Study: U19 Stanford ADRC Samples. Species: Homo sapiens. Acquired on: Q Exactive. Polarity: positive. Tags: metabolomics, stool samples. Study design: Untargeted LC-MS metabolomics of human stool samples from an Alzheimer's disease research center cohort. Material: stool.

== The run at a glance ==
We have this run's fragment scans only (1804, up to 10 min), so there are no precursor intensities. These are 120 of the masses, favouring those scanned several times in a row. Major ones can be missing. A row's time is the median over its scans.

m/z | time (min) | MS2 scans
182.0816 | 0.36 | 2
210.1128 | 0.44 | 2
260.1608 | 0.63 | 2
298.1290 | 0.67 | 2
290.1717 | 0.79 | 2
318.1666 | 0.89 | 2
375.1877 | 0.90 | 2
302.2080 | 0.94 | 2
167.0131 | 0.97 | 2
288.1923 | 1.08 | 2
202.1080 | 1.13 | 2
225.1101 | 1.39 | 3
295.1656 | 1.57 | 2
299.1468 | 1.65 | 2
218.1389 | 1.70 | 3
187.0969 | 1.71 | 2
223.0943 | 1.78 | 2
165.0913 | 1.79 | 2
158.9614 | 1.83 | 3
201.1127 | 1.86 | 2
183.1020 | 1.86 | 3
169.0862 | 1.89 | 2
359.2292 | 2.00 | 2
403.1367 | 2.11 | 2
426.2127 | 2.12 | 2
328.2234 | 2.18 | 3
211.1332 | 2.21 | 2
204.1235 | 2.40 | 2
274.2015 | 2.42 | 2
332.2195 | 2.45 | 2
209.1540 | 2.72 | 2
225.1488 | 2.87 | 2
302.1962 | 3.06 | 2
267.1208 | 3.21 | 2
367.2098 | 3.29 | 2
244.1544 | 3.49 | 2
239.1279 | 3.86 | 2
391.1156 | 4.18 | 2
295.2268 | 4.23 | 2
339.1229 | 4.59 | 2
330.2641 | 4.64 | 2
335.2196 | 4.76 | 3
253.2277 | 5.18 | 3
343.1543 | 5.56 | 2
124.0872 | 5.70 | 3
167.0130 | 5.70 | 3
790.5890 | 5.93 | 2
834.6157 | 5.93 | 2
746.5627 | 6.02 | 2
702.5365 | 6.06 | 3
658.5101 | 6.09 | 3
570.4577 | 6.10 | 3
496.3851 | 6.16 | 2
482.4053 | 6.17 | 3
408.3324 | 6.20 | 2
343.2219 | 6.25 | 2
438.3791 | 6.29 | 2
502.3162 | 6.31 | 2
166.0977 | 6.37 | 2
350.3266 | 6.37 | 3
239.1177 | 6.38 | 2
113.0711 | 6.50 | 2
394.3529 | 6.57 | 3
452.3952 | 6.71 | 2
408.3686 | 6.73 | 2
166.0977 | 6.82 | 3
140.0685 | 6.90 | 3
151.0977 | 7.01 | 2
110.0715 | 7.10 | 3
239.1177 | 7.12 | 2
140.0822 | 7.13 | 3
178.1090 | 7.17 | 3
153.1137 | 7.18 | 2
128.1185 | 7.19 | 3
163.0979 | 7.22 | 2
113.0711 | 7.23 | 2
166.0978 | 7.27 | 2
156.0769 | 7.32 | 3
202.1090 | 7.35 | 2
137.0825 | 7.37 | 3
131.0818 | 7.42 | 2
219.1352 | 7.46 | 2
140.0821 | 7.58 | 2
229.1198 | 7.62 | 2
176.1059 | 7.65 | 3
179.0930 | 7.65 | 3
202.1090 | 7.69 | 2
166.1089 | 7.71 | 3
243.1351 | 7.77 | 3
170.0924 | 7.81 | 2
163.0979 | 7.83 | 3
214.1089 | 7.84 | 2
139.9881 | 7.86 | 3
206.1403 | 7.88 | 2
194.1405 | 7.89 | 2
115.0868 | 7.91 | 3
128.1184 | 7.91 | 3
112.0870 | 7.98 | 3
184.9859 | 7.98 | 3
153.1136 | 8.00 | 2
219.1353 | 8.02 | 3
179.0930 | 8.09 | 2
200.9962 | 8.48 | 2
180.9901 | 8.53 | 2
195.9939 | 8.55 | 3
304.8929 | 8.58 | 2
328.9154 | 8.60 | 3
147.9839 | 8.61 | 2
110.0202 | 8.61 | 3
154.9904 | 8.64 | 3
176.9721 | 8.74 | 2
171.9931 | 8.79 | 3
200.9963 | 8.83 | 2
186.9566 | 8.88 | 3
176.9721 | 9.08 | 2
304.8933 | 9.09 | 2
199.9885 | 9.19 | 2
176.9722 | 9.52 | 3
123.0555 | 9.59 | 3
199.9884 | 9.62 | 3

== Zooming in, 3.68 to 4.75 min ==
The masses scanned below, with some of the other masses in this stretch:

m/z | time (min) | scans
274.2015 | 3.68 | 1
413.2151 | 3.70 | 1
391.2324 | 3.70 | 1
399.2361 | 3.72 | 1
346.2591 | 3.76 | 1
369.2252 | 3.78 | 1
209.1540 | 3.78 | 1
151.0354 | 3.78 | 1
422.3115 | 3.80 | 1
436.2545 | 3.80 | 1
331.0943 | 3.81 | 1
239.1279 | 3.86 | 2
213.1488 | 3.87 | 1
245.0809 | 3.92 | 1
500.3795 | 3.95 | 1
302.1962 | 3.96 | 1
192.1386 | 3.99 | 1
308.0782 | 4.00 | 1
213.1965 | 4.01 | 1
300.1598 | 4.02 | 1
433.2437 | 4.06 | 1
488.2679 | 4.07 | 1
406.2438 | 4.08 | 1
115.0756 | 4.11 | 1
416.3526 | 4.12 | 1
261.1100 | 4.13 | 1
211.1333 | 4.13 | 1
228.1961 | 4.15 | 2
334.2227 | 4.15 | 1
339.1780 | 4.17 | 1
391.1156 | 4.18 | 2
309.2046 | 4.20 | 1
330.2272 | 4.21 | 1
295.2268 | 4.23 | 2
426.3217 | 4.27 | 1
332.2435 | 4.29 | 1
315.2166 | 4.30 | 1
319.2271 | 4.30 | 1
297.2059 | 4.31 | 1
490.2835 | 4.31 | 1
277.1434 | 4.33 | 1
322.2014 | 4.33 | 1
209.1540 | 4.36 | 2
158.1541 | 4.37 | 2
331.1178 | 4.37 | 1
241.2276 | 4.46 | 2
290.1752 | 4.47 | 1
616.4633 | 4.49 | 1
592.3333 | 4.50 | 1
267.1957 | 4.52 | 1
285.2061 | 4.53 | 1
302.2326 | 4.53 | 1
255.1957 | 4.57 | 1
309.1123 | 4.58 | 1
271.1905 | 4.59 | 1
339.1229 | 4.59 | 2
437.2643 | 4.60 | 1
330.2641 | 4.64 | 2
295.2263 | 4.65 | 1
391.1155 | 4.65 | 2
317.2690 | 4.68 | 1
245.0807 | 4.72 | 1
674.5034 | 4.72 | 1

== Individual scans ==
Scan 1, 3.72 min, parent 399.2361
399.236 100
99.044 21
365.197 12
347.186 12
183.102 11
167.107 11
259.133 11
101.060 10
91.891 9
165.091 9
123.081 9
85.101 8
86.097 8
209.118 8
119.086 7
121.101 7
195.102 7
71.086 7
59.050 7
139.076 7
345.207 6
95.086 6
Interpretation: By mass alone: 167.107 C10H15O2+, 165.091 C10H13O2+, 139.076 C8H11O2+, 123.081 C8H11O+, 121.101 C9H13+, 119.086 C9H11+, 101.060 C5H9O2+, 99.044 C5H7O2+, 95.086 C7H11+, 86.097 C5H12N+, 85.101 C6H13+, 71.086 C5H11+, 59.050 C3H7O+. No confident formula. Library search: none.

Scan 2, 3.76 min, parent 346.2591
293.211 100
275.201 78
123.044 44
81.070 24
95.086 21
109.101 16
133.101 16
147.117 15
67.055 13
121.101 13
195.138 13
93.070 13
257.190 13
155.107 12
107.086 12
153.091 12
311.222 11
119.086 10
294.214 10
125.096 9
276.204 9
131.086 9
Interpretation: Tentatively the lipid FA 18:2;O3 (C18H32O5, [M+NH4]+).
Peak assignments:
- 311.222 C18H31O4+
- 293.211 C18H29O3+
- 275.201 C18H27O2+
- 257.190 C18H25O+
- 155.107 C9H15O2+
- 153.091 C9H13O2+
- 147.117 C11H15+
- 133.101 C10H13+
- 131.086 C10H11+
- 125.096 C8H13O+
- 123.044 C7H7O2+
- 121.101 C9H13+
- 119.086 C9H11+
- 109.101 C8H13+
- 107.086 C8H11+
- 95.086 C7H11+
- 93.070 C7H9+
- 81.070 C6H9+
- 67.055 C5H7+

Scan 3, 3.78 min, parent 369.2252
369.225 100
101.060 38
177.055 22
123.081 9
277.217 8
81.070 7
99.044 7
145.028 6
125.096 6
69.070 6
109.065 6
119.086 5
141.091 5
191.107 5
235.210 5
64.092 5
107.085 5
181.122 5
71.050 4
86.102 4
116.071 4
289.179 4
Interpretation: Tentatively the lipid FA 18:1;O4 (C18H34O6, [M+Na]+). This ion alone may not settle the call.
Peak assignments:
- 369.225 C18H34NaO6+ precursor
- 277.217 C18H29O2+
- 191.107 C12H15O2+
- 181.122 C11H17O2+
- 141.091 C8H13O2+
- 125.096 C8H13O+
- 123.081 C8H11O+
- 119.086 C9H11+
- 109.065 C7H9O+
- 107.085 C8H11+
- 101.060 C5H9O2+
- 99.044 C5H7O2+
- 81.070 C6H9+
- 71.050 C4H7O+
- 69.070 C5H9+

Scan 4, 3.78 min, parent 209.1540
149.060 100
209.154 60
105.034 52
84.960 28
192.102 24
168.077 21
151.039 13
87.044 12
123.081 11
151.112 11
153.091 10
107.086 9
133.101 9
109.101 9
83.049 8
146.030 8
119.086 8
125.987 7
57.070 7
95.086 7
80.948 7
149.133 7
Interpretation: The ion is C13H21O2+. A better scan would help confirm this. Some main peaks are unassigned, so the spectrum may be mixed.

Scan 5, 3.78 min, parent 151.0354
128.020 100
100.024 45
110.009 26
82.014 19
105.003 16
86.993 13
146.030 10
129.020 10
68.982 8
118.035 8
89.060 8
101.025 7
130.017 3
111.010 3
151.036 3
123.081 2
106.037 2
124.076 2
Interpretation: Likely magnesium adduct ion: MgC5H7N2O2+.

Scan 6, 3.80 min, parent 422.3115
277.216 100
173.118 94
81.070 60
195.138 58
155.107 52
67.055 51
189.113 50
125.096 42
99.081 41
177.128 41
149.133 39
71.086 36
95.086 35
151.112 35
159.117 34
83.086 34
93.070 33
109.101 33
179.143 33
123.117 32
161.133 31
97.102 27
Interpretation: Probably MG 18:1;O3, C21H40O7, as [M+NH4]+.
Peak assignments:
- 277.216 C18H29O2+
- 195.138 C12H19O2+
- 189.113 C9H17O4+
- 179.143 C12H19O+
- 177.128 C12H17O+
- 173.118 C9H17O3+
- 161.133 C12H17+
- 159.117 C12H15+
- 155.107 C9H15O2+
- 151.112 C10H15O+
- 149.133 C11H17+
- 125.096 C8H13O+
- 123.117 C9H15+
- 109.101 C8H13+
- 99.081 C6H11O+
- 97.102 C7H13+
- 95.086 C7H11+
- 93.070 C7H9+
- 83.086 C6H11+
- 81.070 C6H9+
- 71.086 C5H11+
- 67.055 C5H7+

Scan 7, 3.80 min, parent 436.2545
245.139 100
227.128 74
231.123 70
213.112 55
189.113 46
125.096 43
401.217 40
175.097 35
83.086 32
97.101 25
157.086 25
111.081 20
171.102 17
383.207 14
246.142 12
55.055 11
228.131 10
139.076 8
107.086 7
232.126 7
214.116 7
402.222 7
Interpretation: Tentative composition C20H38NO9+.
Peak assignments:
- 401.217 C20H33O8+
- 383.207 C20H31O7+
- 245.139 C12H21O5+
- 231.123 C11H19O5+
- 227.128 C12H19O4+
- 213.112 C11H17O4+
- 189.113 C9H17O4+
- 175.097 C8H15O4+
- 171.102 C9H15O3+
- 157.086 C8H13O3+
- 139.076 C8H11O2+
- 125.096 C8H13O+
- 111.081 C7H11O+
- 107.086 C8H11+
- 97.101 C7H13+
- 83.086 C6H11+
- 55.055 C4H7+

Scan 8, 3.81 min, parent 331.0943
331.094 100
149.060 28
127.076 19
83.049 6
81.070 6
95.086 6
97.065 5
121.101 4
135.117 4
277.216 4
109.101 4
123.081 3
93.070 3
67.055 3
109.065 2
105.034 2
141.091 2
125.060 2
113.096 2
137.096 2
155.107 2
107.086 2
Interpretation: Formula candidates: C14H20O7P+, score 0.68; C19H16NaO4+, score 0.19. Top candidate: [M+H]+ of C14H19O7P. If C14H20O7P+: assigned product ions: 155.107 C9H15O2+, 149.060 C9H9O2+, 141.091 C8H13O2+, 137.096 C9H13O+, 135.117 C10H15+, 127.076 C7H11O2+, 125.060 C7H9O2+, 123.081 C8H11O+, 121.101 C9H13+, 113.096 C7H13O+, 109.101 C8H13+, 109.065 C7H9O+, 107.086 C8H11+, 105.034 C7H5O+, 97.065 C6H9O+, 95.086 C7H11+, 93.070 C7H9+, 83.049 C5H7O+, 81.070 C6H9+, 67.055 C5H7+. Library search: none.

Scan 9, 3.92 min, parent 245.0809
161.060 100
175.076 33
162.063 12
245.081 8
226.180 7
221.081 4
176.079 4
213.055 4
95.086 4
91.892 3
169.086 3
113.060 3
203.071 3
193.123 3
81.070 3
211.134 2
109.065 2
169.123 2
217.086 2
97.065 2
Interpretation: The ion is C14H13O4+.
Peak assignments:
- 245.081 C14H13O4+ precursor
- 175.076 C11H11O2+
- 161.060 C10H9O2+
Possible structures (probability):
- COc1cc(C=CC2CC(O)=CC(=O)O2)ccc1O as [M+H-H2O]+: 0.08
- COc1ccc(C=Cc2cc(=O)cc(O)o2)cc1 as [M+H]+ (in silico): 0.04
- not listed: 0.88

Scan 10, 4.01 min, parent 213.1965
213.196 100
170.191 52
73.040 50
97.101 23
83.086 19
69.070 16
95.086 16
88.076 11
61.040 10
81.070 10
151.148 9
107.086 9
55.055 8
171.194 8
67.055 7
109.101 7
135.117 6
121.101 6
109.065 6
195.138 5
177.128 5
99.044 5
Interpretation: C12H25N2O+; most likely C12H24N2O as [M+H]+. No structure assigned.
Peak assignments:
- 213.196 C12H25N2O+ precursor
- 170.191 C11H24N+
- 151.148 C11H19+
- 135.117 C10H15+
- 121.101 C9H13+
- 109.101 C8H13+
- 109.065 C7H9O+
- 107.086 C8H11+
- 97.101 C7H13+
- 95.086 C7H11+
- 88.076 C4H10NO+
- 83.086 C6H11+
- 81.070 C6H9+
- 73.040 C2H5N2O+
- 69.070 C5H9+
- 67.055 C5H7+
- 55.055 C4H7+
Possible structures for C12H24N2O [M+H]+ (probability):
- C=CCCCCCCCCCNC(N)=O (in silico): 0.20
- 5-nonyl-4,5-dihydro-1,3-oxazol-2-amine, CCCCCCCCCC1CN=C(N)O1: 0.05
- not listed: 0.75

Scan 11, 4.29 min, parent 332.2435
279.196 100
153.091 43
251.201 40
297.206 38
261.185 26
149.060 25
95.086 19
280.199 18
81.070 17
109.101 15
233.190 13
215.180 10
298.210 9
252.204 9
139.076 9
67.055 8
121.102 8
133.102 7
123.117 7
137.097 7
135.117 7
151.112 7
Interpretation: [M+NH4]+ of C17H30O5; a weak lead is 5-oxoheptadecanedioic acid, O=C(O)CCCCCCCCCCCC(=O)CCCC(=O)O or something close to it. Class: Fatty Acyls.
Peak assignments:
- 297.206 C17H29O4+
- 279.196 C17H27O3+
- 261.185 C17H25O2+
- 251.201 C16H27O2+
- 233.190 C16H25O+
- 215.180 C16H23+
- 153.091 C9H13O2+
- 151.112 C10H15O+
- 149.060 C9H9O2+
- 139.076 C8H11O2+
- 137.097 C9H13O+
- 135.117 C10H15+
- 133.102 C10H13+
- 123.117 C9H15+
- 121.102 C9H13+
- 109.101 C8H13+
- 95.086 C7H11+
- 81.070 C6H9+
- 67.055 C5H7+

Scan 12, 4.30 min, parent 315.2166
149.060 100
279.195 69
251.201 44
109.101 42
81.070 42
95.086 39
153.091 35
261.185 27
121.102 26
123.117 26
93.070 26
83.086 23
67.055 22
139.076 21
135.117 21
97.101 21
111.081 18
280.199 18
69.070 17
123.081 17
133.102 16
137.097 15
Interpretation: Elutes with scan 11, and together they fit one molecule, C17H30O5, as [M+NH4]+ there and [M+H]+ here. That would make the ion C17H31O5+.
Peak assignments:
- 279.195 C17H27O3+
- 261.185 C17H25O2+
- 251.201 C16H27O2+
- 153.091 C9H13O2+
- 149.060 C9H9O2+
- 139.076 C8H11O2+
- 137.097 C9H13O+
- 135.117 C10H15+
- 133.102 C10H13+
- 123.117 C9H15+
- 123.081 C8H11O+
- 121.102 C9H13+
- 111.081 C7H11O+
- 109.101 C8H13+
- 97.101 C7H13+
- 95.086 C7H11+
- 93.070 C7H9+
- 83.086 C6H11+
- 81.070 C6H9+
- 69.070 C5H9+
- 67.055 C5H7+

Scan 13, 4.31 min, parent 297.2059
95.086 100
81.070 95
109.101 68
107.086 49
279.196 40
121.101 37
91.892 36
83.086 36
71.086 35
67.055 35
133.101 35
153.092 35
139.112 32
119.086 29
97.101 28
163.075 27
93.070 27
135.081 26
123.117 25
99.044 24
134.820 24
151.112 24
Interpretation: Appears at about the same time as scan 11, and together they fit one molecule, C17H30O5, as [M+NH4]+ there and [M+H-H2O]+ here. So this ion is probably C17H29O4+.
Peak assignments:
- 279.196 C17H27O3+
- 163.075 C10H11O2+
- 153.092 C9H13O2+
- 151.112 C10H15O+
- 139.112 C9H15O+
- 135.081 C9H11O+
- 133.101 C10H13+
- 123.117 C9H15+
- 121.101 C9H13+
- 119.086 C9H11+
- 109.101 C8H13+
- 107.086 C8H11+
- 99.044 C5H7O2+
- 97.101 C7H13+
- 95.086 C7H11+
- 93.070 C7H9+
- 83.086 C6H11+
- 81.070 C6H9+
- 71.086 C5H11+
- 67.055 C5H7+

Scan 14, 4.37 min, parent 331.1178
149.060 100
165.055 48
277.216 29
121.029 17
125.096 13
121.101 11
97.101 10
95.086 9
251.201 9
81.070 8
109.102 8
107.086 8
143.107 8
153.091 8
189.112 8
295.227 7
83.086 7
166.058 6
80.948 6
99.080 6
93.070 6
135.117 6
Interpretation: C18H19O6+; most likely C18H18O6 as [M+H]+. No structure assigned.
Peak assignments:
- 165.055 C9H9O3+
- 153.091 C9H13O2+
- 149.060 C9H9O2+
- 135.117 C10H15+
- 125.096 C8H13O+
- 121.101 C9H13+
- 121.029 C7H5O2+
- 109.102 C8H13+
- 107.086 C8H11+
- 99.080 C6H11O+
- 97.101 C7H13+
- 95.086 C7H11+
- 93.070 C7H9+
- 83.086 C6H11+
- 81.070 C6H9+
Possible structures for C18H18O6 [M+H]+ (probability):
- O=C(OCCOCCOC(=O)c1ccc(O)cc1)c1ccccc1 (in silico): 0.15
- O=C(OCCOCCOC(=O)c1ccccc1O)c1ccccc1 (in silico): 0.03
- not listed: 0.82

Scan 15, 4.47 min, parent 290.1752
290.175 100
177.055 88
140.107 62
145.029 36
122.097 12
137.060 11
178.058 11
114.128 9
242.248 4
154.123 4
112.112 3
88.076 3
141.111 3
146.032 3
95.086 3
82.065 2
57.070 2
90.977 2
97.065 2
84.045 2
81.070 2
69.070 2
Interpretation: The ion is C17H24NO3+. Class: Cinnamic acids and derivatives.
Peak assignments:
- 290.175 C17H24NO3+ precursor
- 177.055 C10H9O3+
- 154.123 C9H16NO+
- 145.029 C9H5O2+
- 140.107 C8H14NO+
- 137.060 C8H9O2+
- 122.097 C8H12N+
- 114.128 C7H16N+

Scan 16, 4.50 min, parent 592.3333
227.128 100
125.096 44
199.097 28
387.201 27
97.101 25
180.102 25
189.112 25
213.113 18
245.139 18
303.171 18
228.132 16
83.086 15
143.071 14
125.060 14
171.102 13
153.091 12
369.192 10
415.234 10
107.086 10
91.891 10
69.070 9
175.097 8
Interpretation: The ion is C28H50NO12+. Class: Glycerolipids.
Peak assignments:
- 415.234 C21H35O8+
- 387.201 C19H31O8+
- 369.192 C19H29O7+
- 245.139 C12H21O5+
- 227.128 C12H19O4+
- 213.113 C11H17O4+
- 199.097 C10H15O4+
- 189.112 C9H17O4+
- 180.102 C10H14NO2+
- 175.097 C8H15O4+
- 171.102 C9H15O3+
- 153.091 C9H13O2+
- 143.071 C7H11O3+
- 125.096 C8H13O+
- 125.060 C7H9O2+
- 107.086 C8H11+
- 97.101 C7H13+
- 83.086 C6H11+
- 69.070 C5H9+

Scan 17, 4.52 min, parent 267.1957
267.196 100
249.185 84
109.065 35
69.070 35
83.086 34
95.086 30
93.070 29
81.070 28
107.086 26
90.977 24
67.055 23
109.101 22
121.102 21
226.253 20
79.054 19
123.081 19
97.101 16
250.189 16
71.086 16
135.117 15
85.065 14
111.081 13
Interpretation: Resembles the [M+H-H2O]+ spectrum of FA 18:1;O2 (m/z 297.2424); the precursor differs by -C2H6. That gives C16H27O3+. The scaffold is a hypothesis.
Peak assignments:
- 267.196 C16H27O3+ precursor
- 249.185 C16H25O2+
- 135.117 C10H15+
- 123.081 C8H11O+
- 121.102 C9H13+
- 111.081 C7H11O+
- 109.101 C8H13+
- 109.065 C7H9O+
- 107.086 C8H11+
- 97.101 C7H13+
- 95.086 C7H11+
- 93.070 C7H9+
- 85.065 C5H9O+
- 83.086 C6H11+
- 81.070 C6H9+
- 79.054 C6H7+
- 71.086 C5H11+
- 69.070 C5H9+
- 67.055 C5H7+

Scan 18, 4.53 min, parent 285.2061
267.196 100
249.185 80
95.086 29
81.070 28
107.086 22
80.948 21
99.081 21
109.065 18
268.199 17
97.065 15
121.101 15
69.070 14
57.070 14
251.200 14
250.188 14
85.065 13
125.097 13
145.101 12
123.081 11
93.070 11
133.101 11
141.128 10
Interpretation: C16H29O4+; most likely C16H28O4 as [M+H]+. No structure assigned.
Peak assignments:
- 267.196 C16H27O3+
- 249.185 C16H25O2+
- 145.101 C11H13+
- 141.128 C9H17O+
- 133.101 C10H13+
- 125.097 C8H13O+
- 123.081 C8H11O+
- 121.101 C9H13+
- 109.065 C7H9O+
- 107.086 C8H11+
- 99.081 C6H11O+
- 97.065 C6H9O+
- 95.086 C7H11+
- 93.070 C7H9+
- 85.065 C5H9O+
- 81.070 C6H9+
- 69.070 C5H9+
- 57.070 C4H9+

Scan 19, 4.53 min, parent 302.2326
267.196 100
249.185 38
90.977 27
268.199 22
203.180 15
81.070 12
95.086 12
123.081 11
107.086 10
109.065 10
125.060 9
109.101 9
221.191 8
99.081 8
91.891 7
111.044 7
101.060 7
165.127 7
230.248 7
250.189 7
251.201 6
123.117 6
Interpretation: Appears at about the same time as scan 18, and the two masses fit one molecule, C16H28O4, as [M+H]+ there and [M+NH4]+ here. So this ion is probably C16H32NO4+.
Peak assignments:
- 267.196 C16H27O3+
- 249.185 C16H25O2+
- 230.248 C14H32NO+
- 221.191 C15H25O+
- 203.180 C15H23+
- 165.127 C11H17O+
- 125.060 C7H9O2+
- 123.117 C9H15+
- 123.081 C8H11O+
- 111.044 C6H7O2+
- 109.101 C8H13+
- 109.065 C7H9O+
- 107.086 C8H11+
- 101.060 C5H9O2+
- 99.081 C6H11O+
- 95.086 C7H11+
- 81.070 C6H9+

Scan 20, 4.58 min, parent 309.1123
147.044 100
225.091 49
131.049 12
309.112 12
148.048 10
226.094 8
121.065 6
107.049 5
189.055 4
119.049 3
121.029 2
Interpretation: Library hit: Bisdemethoxycurcumin; C19H16O4; [M+H]+; O=C(C=Cc1ccc(O)cc1)CC(=O)C=Cc1ccc(O)cc1. Ambiguous: 5-hydroxy-1,7-bis(4-hydroxyphenyl)hepta-1,4,6-trien-3-one (O=C(C=Cc1ccc(O)cc1)C=C(O)C=Cc1ccc(O)cc1) fits too. Belongs to Diarylheptanoids.
Peak assignments:
- 309.112 C19H17O4+ precursor
- 225.091 C15H13O2+
- 189.055 C11H9O3+
- 147.044 C9H7O2+
- 131.049 C9H7O+
- 121.065 C8H9O+
- 121.029 C7H5O2+
- 119.049 C8H7O+
- 107.049 C7H7O+

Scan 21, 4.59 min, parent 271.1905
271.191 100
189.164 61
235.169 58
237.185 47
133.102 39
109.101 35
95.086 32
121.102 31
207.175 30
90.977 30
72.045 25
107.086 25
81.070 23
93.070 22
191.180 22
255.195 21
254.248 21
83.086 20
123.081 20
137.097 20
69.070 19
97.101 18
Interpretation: The ion is C15H27O4+.
Peak assignments:
- 271.191 C15H27O4+ precursor
- 235.169 C15H23O2+
- 207.175 C14H23O+
- 191.180 C14H23+
- 189.164 C14H21+
- 137.097 C9H13O+
- 133.102 C10H13+
- 123.081 C8H11O+
- 121.102 C9H13+
- 109.101 C8H13+
- 107.086 C8H11+
- 97.101 C7H13+
- 95.086 C7H11+
- 93.070 C7H9+
- 83.086 C6H11+
- 81.070 C6H9+
- 69.070 C5H9+

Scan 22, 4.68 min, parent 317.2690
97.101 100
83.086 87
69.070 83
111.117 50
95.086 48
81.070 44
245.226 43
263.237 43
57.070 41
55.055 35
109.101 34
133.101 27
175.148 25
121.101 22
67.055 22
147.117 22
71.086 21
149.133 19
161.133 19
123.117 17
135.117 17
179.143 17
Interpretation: C18H37O4+; most likely C18H36O4 as [M+H]+. No structure assigned. Class: Fatty Acyls.
Peak assignments:
- 263.237 C18H31O+
- 245.226 C18H29+
- 161.133 C12H17+
- 149.133 C11H17+
- 147.117 C11H15+
- 135.117 C10H15+
- 133.101 C10H13+
- 123.117 C9H15+
- 121.101 C9H13+
- 111.117 C8H15+
- 109.101 C8H13+
- 97.101 C7H13+
- 95.086 C7H11+
- 83.086 C6H11+
- 81.070 C6H9+
- 71.086 C5H11+
- 69.070 C5H9+
- 67.055 C5H7+
- 57.070 C4H9+
- 55.055 C4H7+

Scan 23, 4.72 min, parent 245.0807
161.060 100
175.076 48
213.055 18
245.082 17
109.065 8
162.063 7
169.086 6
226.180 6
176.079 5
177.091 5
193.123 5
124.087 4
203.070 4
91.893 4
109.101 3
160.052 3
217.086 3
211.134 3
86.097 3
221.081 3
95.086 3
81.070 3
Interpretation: The ion is C14H13O4+.
Peak assignments:
- 245.082 C14H13O4+ precursor
- 213.055 C13H9O3+
- 175.076 C11H11O2+
- 161.060 C10H9O2+
- 109.065 C7H9O+
Possible structures (probability):
- COc1cc(C=CC2CC(O)=CC(=O)O2)ccc1O as [M+H-H2O]+: 0.07
- COc1ccc(C=Cc2cc(=O)cc(O)o2)cc1 as [M+H]+ (in silico): 0.04
- not listed: 0.89

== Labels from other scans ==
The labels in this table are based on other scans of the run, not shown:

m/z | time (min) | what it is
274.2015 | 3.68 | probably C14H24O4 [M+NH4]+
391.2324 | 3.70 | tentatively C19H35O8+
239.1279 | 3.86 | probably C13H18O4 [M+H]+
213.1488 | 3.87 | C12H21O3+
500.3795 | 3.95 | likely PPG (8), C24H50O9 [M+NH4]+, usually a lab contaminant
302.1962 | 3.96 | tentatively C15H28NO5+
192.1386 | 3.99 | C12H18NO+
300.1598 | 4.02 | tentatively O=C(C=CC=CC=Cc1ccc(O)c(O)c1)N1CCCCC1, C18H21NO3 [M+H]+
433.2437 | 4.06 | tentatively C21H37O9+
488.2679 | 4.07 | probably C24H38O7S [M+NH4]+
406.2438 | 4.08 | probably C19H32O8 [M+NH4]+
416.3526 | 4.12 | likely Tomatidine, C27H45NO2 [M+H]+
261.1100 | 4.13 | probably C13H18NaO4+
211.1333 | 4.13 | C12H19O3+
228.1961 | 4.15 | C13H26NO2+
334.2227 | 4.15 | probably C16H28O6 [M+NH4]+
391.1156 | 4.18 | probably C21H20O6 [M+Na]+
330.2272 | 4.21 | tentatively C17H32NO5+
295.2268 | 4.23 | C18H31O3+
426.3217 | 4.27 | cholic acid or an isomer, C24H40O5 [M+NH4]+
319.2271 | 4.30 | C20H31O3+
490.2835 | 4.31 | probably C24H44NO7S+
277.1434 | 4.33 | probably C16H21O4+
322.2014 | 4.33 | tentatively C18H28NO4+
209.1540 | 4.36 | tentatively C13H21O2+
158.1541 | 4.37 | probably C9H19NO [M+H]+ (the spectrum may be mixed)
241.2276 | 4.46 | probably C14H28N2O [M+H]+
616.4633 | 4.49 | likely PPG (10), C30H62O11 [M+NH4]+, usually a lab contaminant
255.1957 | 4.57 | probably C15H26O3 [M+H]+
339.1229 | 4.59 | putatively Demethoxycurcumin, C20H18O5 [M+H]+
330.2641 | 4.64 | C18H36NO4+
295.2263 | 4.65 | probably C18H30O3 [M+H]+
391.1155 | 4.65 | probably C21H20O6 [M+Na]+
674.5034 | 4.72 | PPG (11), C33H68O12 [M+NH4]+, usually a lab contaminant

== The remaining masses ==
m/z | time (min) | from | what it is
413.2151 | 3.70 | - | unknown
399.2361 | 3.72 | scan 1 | unknown
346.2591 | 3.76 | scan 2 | tentatively FA 18:2;O3, C18H32O5 [M+NH4]+
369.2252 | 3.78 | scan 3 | tentatively FA 18:1;O4, C18H34O6 [M+Na]+
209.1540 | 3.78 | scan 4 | probably C13H21O2+ (the spectrum may be mixed)
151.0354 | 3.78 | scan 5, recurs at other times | probably a magnesium adduct ion (perhaps background, or a peak's tail)
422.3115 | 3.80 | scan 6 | likely MG 18:1;O3, C21H40O7 [M+NH4]+
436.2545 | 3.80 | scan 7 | tentatively C20H38NO9+
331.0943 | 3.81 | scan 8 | unknown
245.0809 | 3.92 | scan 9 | C14H13O4+
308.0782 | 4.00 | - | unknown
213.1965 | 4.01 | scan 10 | probably C12H24N2O [M+H]+
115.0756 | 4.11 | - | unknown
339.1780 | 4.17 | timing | probably [M+Na]+ of the molecule that gives 334.2227 (C16H28O6)
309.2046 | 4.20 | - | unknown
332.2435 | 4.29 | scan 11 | tentatively 5-oxoheptadecanedioic acid or an isomer, C17H30O5 [M+NH4]+
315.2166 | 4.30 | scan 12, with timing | probably [M+H]+ of the molecule that gives 332.2435 (tentatively 5-oxoheptadecanedioic acid or an isomer)
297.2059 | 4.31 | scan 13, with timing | probably [M+H-H2O]+ of the molecule that gives 332.2435 (tentatively 5-oxoheptadecanedioic acid or an isomer)
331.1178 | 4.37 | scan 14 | probably C18H18O6 [M+H]+
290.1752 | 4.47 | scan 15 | C17H24NO3+
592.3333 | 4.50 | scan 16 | C28H50NO12+
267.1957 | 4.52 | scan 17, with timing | probably [M+H-H2O]+ of the molecule that gives 285.2061 (C16H28O4)
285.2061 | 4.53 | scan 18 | probably C16H28O4 [M+H]+
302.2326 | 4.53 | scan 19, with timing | probably [M+NH4]+ of the molecule that gives 285.2061 (C16H28O4)
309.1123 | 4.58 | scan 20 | putatively Bisdemethoxycurcumin or an isomer, C19H16O4 [M+H]+
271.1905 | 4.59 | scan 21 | C15H27O4+
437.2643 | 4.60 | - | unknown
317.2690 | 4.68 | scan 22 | probably C18H36O4 [M+H]+
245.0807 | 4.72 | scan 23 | C14H13O4+

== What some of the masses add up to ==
- At 4.15 min, 2 masses probably come from one molecule, C16H28O6: 334.2227 [M+NH4]+ and 339.1780 [M+Na]+.
- At 4.29 min, 3 masses probably come from one molecule, tentatively 5-oxoheptadecanedioic acid or an isomer (C17H30O5): 332.2435 [M+NH4]+, 315.2166 [M+H]+ and 297.2059 [M+H-H2O]+.
- At 4.53 min, 3 masses probably come from one molecule, C16H28O4: 285.2061 [M+H]+, 302.2326 [M+NH4]+ and 267.1957 [M+H-H2O]+.